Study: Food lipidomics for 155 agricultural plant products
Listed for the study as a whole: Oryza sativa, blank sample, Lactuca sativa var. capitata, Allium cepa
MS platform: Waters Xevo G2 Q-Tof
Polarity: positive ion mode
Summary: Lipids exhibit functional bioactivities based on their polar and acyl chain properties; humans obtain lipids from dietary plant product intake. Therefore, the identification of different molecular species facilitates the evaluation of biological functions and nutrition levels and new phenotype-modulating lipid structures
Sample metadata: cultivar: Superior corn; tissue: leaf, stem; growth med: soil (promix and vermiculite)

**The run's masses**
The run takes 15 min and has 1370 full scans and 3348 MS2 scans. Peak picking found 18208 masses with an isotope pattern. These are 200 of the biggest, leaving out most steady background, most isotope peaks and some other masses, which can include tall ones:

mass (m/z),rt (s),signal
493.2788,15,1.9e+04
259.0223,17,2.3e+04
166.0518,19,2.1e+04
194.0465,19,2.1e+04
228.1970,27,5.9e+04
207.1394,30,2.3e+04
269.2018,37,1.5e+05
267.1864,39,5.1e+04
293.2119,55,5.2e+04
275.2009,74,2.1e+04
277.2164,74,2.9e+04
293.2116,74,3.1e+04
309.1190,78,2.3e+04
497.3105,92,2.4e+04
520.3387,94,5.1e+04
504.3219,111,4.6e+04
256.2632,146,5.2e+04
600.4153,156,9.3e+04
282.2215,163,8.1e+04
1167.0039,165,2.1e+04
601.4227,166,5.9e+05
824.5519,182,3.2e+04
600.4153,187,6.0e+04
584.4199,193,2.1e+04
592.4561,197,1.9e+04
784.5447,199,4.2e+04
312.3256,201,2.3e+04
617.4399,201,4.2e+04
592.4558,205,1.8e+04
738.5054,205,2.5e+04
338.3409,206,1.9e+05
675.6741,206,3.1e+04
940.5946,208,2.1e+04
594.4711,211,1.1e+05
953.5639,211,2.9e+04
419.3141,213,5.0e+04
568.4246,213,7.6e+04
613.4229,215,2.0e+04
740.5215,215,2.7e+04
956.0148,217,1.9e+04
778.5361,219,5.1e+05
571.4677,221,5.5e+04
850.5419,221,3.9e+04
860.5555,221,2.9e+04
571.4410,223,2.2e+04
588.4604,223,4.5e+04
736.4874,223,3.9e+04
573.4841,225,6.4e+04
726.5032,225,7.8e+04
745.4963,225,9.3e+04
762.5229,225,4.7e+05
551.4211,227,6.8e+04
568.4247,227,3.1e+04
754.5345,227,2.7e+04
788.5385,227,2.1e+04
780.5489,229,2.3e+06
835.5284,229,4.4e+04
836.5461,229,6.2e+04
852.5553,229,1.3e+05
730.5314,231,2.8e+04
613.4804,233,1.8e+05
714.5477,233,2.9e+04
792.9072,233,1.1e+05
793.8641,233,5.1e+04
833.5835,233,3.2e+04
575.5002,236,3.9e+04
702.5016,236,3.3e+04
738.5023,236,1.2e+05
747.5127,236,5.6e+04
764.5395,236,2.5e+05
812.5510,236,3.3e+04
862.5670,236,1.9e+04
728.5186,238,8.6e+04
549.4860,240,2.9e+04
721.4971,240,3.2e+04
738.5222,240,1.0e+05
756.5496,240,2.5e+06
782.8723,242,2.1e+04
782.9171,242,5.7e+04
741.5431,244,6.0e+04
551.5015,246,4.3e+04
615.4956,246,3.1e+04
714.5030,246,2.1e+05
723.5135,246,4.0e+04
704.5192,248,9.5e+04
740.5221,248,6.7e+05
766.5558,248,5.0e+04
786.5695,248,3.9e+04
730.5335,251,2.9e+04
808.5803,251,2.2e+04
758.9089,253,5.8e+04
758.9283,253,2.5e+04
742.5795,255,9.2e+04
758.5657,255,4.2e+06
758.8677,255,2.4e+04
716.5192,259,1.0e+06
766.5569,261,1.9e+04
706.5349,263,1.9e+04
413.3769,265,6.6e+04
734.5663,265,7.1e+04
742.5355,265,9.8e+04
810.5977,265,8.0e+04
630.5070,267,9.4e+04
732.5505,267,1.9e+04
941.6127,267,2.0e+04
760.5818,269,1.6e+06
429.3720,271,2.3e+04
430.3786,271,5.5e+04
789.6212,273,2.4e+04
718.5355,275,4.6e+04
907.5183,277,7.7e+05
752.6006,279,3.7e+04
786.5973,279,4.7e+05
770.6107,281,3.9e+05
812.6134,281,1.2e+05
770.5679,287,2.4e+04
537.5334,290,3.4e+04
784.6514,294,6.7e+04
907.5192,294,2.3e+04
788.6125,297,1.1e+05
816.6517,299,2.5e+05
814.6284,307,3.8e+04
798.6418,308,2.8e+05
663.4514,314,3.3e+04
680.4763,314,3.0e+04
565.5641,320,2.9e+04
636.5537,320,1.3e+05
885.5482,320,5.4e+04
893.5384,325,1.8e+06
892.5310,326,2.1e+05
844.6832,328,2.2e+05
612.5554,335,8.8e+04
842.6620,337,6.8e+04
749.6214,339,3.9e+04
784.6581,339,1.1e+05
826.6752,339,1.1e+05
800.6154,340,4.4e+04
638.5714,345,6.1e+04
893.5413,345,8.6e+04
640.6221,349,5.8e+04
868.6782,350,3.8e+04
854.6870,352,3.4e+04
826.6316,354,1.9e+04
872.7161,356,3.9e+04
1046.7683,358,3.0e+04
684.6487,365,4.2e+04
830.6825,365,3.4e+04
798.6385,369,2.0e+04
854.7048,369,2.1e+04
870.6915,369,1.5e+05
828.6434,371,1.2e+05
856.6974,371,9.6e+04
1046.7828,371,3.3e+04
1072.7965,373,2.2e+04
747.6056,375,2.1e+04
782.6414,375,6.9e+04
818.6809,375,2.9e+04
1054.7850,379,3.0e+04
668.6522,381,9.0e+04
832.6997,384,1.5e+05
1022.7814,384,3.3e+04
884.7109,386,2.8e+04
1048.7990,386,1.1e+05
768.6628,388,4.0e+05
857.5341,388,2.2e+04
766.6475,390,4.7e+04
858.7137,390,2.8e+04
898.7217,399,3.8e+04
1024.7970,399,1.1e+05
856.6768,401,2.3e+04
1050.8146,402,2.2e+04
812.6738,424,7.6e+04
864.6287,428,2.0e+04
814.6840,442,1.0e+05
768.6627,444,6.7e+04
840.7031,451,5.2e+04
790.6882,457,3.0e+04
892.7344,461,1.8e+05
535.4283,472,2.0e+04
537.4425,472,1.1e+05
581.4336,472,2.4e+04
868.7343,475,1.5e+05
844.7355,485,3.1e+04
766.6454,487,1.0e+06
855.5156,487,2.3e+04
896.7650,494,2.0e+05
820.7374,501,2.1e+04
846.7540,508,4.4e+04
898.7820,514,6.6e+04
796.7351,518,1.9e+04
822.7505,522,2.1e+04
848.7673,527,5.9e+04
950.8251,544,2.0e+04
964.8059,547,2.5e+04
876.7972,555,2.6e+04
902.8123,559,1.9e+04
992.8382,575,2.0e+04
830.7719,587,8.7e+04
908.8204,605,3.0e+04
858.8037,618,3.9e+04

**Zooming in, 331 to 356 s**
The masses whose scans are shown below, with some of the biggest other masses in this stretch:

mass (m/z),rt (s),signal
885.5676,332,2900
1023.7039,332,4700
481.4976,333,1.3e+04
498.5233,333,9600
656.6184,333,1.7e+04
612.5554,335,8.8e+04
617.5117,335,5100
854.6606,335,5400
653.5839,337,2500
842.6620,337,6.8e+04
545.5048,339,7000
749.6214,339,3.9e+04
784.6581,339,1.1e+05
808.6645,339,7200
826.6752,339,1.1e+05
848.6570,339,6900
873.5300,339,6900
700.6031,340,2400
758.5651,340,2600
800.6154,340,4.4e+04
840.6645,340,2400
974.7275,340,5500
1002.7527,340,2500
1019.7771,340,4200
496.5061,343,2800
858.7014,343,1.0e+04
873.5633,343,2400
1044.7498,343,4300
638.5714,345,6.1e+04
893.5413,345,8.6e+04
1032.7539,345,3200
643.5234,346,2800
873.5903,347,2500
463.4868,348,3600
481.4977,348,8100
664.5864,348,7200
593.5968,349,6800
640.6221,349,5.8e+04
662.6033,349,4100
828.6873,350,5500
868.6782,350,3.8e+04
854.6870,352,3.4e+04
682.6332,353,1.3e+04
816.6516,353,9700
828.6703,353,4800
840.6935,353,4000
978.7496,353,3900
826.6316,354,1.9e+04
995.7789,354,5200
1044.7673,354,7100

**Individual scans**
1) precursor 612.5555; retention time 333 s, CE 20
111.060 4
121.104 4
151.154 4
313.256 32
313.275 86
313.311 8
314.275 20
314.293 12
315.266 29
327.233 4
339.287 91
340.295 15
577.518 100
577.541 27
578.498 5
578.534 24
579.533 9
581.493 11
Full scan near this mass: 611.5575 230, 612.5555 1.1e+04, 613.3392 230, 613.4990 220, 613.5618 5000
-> The ion is C37H74NO5+. This scan alone may not settle the call.

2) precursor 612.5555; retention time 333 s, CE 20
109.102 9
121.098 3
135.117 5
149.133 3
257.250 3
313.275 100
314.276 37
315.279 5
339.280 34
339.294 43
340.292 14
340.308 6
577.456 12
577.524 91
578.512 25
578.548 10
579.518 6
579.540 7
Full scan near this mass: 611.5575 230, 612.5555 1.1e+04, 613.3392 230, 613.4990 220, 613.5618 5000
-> The ion is C37H74NO5+. This scan alone may not settle the call.

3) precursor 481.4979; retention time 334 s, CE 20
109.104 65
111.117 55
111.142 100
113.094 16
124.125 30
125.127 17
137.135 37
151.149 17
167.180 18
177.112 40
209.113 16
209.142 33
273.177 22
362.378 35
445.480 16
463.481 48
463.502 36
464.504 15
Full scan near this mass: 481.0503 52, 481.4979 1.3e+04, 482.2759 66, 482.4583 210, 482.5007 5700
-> Precursor loses 2 H2O to 445.480. Fragments with one fitting formula: 167.180 C12H23+, 151.149 C11H19+, 111.117 C8H15+.

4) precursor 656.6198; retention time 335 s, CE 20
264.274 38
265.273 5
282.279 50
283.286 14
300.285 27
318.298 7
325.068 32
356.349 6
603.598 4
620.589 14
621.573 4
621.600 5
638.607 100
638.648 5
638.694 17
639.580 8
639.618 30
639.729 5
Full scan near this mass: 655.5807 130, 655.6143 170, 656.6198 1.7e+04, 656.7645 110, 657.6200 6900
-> Tentative composition C40H82NO5+. (p = 0.57). Likely class: Sphingolipids.
Peak assignments: 282.279 C18H36NO+ | 638.607 C40H80NO4+ loss of H2O

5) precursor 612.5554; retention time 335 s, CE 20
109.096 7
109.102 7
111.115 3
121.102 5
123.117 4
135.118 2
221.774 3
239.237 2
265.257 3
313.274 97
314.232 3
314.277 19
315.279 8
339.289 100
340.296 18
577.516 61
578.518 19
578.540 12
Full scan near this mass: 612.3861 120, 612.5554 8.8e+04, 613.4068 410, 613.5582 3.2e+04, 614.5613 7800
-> Level 3: DG 16:0_18:1 | C37H70O5 | [M+NH4]+.
Peak assignments: 313.274 C19H37O3+ | 339.289 C21H39O3+ | 577.516 C37H69O4+ loss of H2O + NH3

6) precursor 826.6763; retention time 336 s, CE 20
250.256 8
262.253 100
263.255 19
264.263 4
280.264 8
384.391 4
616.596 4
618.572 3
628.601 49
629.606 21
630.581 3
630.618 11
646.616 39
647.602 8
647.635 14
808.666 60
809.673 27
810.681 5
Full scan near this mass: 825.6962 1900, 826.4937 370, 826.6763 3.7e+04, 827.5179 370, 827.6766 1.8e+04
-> A weak lead: HexCer 42:2;O3, C48H91NO9, [M+H]+. (p = 0.66).
Peak assignments: 262.253 C18H32N+ | 280.264 C18H34NO+ | 628.601 C42H78NO2+ loss of C6H14O7 | 630.618 C42H80NO2+ loss of C6H12O7 | 646.616 C42H80NO3+ loss of C6H12O6 | 647.635 C43H83O3+ loss of C5H9NO6 | 808.666 C48H90NO8+ loss of H2O | 809.673 C48H91NO8+•

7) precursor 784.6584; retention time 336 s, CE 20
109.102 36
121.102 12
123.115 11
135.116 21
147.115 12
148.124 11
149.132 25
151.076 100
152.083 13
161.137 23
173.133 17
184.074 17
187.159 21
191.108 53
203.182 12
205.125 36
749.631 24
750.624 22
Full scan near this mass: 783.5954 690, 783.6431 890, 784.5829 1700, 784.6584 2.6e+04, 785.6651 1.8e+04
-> Fragments with one fitting formula: 173.133 C13H17+, 149.132 C11H17+, 135.116 C10H15+.

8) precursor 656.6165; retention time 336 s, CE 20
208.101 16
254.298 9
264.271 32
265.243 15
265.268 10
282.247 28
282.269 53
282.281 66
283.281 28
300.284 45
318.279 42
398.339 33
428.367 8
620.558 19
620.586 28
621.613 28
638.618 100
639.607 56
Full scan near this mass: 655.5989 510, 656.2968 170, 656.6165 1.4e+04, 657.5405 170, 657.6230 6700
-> Tentative composition C40H82NO5+. This scan alone may not settle the call. Some main peaks are unassigned, so the spectrum may be mixed.

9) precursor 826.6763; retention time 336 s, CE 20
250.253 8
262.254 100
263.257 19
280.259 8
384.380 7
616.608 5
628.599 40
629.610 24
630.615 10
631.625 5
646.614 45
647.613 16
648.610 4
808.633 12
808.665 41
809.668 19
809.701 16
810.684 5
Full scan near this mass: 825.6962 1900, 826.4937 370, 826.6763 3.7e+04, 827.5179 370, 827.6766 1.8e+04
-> A weak lead: HexCer 42:2;O3, C48H91NO9, [M+H]+. (p = 0.66).
Peak assignments: 250.253 C17H32N+ | 262.254 C18H32N+ | 646.614 C42H80NO3+ loss of C6H12O6 | 647.613 C46H79O+ | 648.610 C45H78NO+ | 808.665 C48H90NO8+ loss of H2O

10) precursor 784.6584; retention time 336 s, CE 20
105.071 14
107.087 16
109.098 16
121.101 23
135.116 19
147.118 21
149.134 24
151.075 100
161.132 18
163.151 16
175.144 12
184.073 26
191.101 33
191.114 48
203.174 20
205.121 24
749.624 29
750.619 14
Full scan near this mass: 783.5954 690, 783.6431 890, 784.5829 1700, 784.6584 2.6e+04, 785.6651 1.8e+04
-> Precursor loses H2O + NH3 to 749.624. Fragments with one fitting formula: 135.116 C10H15+, 121.101 C9H13+, 105.071 C8H9+.

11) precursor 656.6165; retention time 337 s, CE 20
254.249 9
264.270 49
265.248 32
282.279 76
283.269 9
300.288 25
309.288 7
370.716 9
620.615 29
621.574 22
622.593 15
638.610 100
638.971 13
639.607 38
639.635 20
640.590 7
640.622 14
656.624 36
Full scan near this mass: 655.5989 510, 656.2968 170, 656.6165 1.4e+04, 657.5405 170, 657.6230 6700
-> Likely formula C40H81NO5 ([M+H]+, ion C40H82NO5+). (p = 0.79). Likely class: Sphingolipids.
Peak assignments: 254.249 C16H32NO+ | 264.270 C18H34N+ | 282.279 C18H36NO+ | 638.610 C40H80NO4+ loss of H2O | 640.590 C39H78NO5+ loss of CH4 | 656.624 C40H82NO5+ (precursor)

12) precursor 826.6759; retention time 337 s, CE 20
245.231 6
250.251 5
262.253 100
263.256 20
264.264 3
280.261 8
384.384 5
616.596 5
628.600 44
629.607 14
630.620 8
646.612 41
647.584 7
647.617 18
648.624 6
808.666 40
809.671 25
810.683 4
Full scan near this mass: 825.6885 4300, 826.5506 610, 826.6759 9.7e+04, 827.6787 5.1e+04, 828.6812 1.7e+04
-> A weak lead: HexCer 42:2;O3, C48H91NO9, [M+H]+. (p = 0.67).
Peak assignments: 250.251 C17H32N+ | 262.253 C18H32N+ | 384.384 C24H50NO2+ | 629.607 C39H81O5+ loss of C9H11NO4 | 630.620 C42H80NO2+ loss of C6H12O7 | 646.612 C42H80NO3+ loss of C6H12O6 | 647.584 C38H79O7+ loss of C10H13NO2 | 808.666 C48H90NO8+ loss of H2O | 809.671 C48H91NO8+•

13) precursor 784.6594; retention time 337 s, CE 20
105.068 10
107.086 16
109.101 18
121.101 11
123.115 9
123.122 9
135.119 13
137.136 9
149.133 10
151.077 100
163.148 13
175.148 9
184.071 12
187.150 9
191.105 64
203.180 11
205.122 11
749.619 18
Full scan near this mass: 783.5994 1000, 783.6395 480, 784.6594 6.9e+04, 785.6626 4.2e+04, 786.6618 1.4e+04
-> Fragments with one fitting formula: 163.148 C12H19+, 149.133 C11H17+, 121.101 C9H13+, 109.101 C8H13+, 107.086 C8H11+.

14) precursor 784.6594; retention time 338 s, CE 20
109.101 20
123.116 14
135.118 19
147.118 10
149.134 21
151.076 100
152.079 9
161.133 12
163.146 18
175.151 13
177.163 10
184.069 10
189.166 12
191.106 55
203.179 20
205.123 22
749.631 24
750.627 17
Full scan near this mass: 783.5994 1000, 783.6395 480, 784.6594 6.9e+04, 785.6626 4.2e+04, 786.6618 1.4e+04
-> Likely formula C53H82O3 ([M+NH4]+, ion C53H86NO3+). (p = 0.84).
Peak assignments: 109.101 C8H13+ | 123.116 C9H15+ | 147.118 C11H15+ | 151.076 C9H11O2+ | 161.133 C12H17+ | 191.106 C12H15O2+ | 203.179 C15H23+ | 205.123 C13H17O2+ | 750.627 C53H82O2+•

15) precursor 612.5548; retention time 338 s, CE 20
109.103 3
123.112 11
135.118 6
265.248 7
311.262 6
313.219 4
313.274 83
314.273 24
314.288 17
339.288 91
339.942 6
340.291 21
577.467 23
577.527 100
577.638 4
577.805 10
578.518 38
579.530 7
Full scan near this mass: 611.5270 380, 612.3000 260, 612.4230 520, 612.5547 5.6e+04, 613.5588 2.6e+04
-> The ion is C37H74NO5+. (p = 0.97). Likely class: Glycerolipids. This scan alone may not settle the call.
Peak assignments: 313.274 C19H37O3+ | 339.288 C21H39O3+ | 578.518 C36H68NO4+

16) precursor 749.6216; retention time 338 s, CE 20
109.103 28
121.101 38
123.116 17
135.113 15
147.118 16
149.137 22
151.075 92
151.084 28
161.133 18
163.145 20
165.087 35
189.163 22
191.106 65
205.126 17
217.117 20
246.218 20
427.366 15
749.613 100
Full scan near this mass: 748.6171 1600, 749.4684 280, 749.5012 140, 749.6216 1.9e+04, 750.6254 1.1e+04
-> Elutes with scan 14, and the two masses fit one molecule, C53H82O3, as [M+NH4]+ there and [M+H-H2O]+ here. Without that clue: Fragments with one fitting formula: 161.133 C12H17+, 147.118 C11H15+, 123.116 C9H15+, 121.101 C9H13+.

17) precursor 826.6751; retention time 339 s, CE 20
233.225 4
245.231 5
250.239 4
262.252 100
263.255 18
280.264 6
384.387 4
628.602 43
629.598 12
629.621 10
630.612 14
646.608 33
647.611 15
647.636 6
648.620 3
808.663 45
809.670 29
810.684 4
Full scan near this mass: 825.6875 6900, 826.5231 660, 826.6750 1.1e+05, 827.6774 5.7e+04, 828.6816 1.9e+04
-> A weak lead: HexCer 42:2;O3, C48H91NO9, [M+H]+. (p = 0.66).
Peak assignments: 262.252 C18H32N+ | 280.264 C18H34NO+ | 628.602 C42H78NO2+ loss of C6H14O7 | 629.598 C46H77+ | 629.621 C43H81O2+ loss of C5H11NO7 | 630.612 C46H78+• | 646.608 C46H78O+• | 808.663 C48H90NO8+ loss of H2O | 809.670 C48H91NO8+•

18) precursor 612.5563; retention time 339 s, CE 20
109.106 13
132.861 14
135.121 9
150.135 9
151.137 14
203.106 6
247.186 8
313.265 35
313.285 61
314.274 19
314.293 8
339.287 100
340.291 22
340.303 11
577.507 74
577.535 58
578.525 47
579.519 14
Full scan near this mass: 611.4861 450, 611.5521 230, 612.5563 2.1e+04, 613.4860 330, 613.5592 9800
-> The ion is C37H74NO5+. This scan alone may not settle the call.

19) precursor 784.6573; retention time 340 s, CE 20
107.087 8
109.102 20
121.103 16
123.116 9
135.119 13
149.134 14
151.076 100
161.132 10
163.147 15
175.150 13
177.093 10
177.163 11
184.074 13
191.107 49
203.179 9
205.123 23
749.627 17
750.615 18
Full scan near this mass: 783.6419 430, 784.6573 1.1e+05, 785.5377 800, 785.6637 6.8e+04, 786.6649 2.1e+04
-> Likely formula C53H82O3 ([M+NH4]+, ion C53H86NO3+). (p = 0.84).
Peak assignments: 109.102 C8H13+ | 123.116 C9H15+ | 151.076 C9H11O2+ | 161.132 C12H17+ | 177.163 C13H21+ | 191.107 C12H15O2+ | 203.179 C15H23+ | 205.123 C13H17O2+ | 749.627 C53H81O2+ loss of H2O + NH3 | 750.615 C52H80NO2+

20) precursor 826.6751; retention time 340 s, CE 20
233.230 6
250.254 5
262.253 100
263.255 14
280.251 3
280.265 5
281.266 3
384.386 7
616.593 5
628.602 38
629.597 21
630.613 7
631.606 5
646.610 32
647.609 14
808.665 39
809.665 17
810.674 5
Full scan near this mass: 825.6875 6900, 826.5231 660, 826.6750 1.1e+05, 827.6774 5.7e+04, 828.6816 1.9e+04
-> A weak lead: HexCer 42:2;O3, C48H91NO9, [M+H]+. (p = 0.66).
Peak assignments: 250.254 C17H32N+ | 262.253 C18H32N+ | 280.265 C18H34NO+ | 384.386 C24H50NO2+ | 628.602 C42H78NO2+ loss of C6H14O7 | 646.610 C42H80NO3+ loss of C6H12O6 | 647.609 C46H79O+ | 808.665 C48H90NO8+ loss of H2O

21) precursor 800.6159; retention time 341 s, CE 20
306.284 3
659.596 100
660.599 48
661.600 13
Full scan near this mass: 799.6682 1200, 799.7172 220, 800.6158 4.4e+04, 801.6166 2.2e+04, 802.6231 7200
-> [M+H]+ of PE 40:2, C45H86NO8P (rule-based lipid annotation).
Peak assignments: 659.596 C43H79O4+ loss of C2H8NO4P

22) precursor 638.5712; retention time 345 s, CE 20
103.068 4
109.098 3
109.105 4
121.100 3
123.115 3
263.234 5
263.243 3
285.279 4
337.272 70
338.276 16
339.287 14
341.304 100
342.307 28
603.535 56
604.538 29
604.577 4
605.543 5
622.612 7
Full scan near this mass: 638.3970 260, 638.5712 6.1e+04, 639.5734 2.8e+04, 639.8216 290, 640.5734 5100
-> Level 3: DG 18:0_18:2 | C39H72O5 | [M+NH4]+. Chain lengths come from the fragments; sn-positions and double-bond positions are open.
Peak assignments: 337.272 C21H37O3+ | 341.304 C21H41O3+ | 603.535 C39H71O4+ loss of H2O + NH3

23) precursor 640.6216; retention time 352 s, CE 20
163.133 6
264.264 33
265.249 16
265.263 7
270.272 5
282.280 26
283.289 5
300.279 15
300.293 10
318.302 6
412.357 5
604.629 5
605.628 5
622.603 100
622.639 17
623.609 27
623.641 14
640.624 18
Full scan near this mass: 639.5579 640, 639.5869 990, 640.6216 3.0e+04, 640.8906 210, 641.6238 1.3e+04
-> Tentative composition C40H82NO4+.

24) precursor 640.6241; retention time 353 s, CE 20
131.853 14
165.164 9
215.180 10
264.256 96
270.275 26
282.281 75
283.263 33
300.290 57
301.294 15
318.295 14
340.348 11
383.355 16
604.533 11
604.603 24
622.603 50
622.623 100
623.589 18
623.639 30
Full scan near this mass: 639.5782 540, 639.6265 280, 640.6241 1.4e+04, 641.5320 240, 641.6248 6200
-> The ion is C40H82NO4+. This scan alone may not settle the call. Some main peaks are unassigned, so the spectrum may be mixed.

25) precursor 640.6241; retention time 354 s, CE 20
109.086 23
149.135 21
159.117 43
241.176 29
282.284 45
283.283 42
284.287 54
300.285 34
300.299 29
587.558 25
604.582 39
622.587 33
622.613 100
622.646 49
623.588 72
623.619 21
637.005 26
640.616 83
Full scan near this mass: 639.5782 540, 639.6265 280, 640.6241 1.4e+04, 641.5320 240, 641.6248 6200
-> Precursor loses H2O to 622.613. Fragments with one fitting formula: 159.117 C12H15+.

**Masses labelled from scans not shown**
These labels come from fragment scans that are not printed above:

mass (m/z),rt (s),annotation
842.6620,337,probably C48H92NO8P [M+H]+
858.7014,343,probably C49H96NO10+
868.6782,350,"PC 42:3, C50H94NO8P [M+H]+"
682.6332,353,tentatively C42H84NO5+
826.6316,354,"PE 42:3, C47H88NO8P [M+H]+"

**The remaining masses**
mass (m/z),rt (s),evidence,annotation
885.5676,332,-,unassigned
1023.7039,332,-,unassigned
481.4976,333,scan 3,unassigned
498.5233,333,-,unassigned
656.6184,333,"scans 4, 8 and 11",probably C40H81NO5 [M+H]+
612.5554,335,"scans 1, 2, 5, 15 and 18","DG 16:0_18:1, C37H70O5 [M+NH4]+"
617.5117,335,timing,probably [M+Na]+ of the molecule that gives 612.5554 (DG 16:0_18:1)
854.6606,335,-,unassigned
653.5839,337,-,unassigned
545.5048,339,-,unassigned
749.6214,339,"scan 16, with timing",probably [M+H-H2O]+ of the molecule that gives 784.6581 (C53H82O3)
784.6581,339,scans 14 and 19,probably C53H82O3 [M+NH4]+
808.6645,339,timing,probably [M+H-H2O]+ of the molecule that gives 826.6752 (tentatively HexCer 42:2;O3)
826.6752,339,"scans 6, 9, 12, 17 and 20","tentatively HexCer 42:2;O3, C48H91NO9 [M+H]+"
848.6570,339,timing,probably [M+Na]+ of the molecule that gives 826.6752 (tentatively HexCer 42:2;O3)
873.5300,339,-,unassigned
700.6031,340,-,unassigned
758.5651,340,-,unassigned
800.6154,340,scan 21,"PE 40:2, C45H86NO8P [M+H]+"
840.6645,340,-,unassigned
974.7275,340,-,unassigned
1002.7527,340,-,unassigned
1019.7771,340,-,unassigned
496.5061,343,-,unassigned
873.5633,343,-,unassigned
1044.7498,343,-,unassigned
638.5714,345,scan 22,"DG 18:0_18:2, C39H72O5 [M+NH4]+"
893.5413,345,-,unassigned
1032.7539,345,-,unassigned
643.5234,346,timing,probably [M+Na]+ of the molecule that gives 638.5714 (DG 18:0_18:2)
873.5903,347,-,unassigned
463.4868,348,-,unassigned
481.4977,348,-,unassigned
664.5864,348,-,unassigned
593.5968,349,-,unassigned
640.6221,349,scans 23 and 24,tentatively C40H82NO4+
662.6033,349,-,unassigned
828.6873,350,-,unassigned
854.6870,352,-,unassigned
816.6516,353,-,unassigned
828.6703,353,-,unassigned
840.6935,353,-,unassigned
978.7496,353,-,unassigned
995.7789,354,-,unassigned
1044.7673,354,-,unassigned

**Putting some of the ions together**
- At 335 s, 2 masses probably come from one molecule, DG 16:0_18:1 (C37H70O5): 612.5554 [M+NH4]+ and 617.5117 [M+Na]+.
- At 339 s, 3 masses probably come from one molecule, tentatively HexCer 42:2;O3 (C48H91NO9): 826.6752 [M+H]+, 848.6570 [M+Na]+ and 808.6645 [M+H-H2O]+.
- At 339 s, 2 masses probably come from one molecule, C53H82O3: 784.6581 [M+NH4]+ and 749.6214 [M+H-H2O]+.
- At 345 s, 2 masses probably come from one molecule, DG 18:0_18:2 (C39H72O5): 638.5714 [M+NH4]+ and 643.5234 [M+Na]+.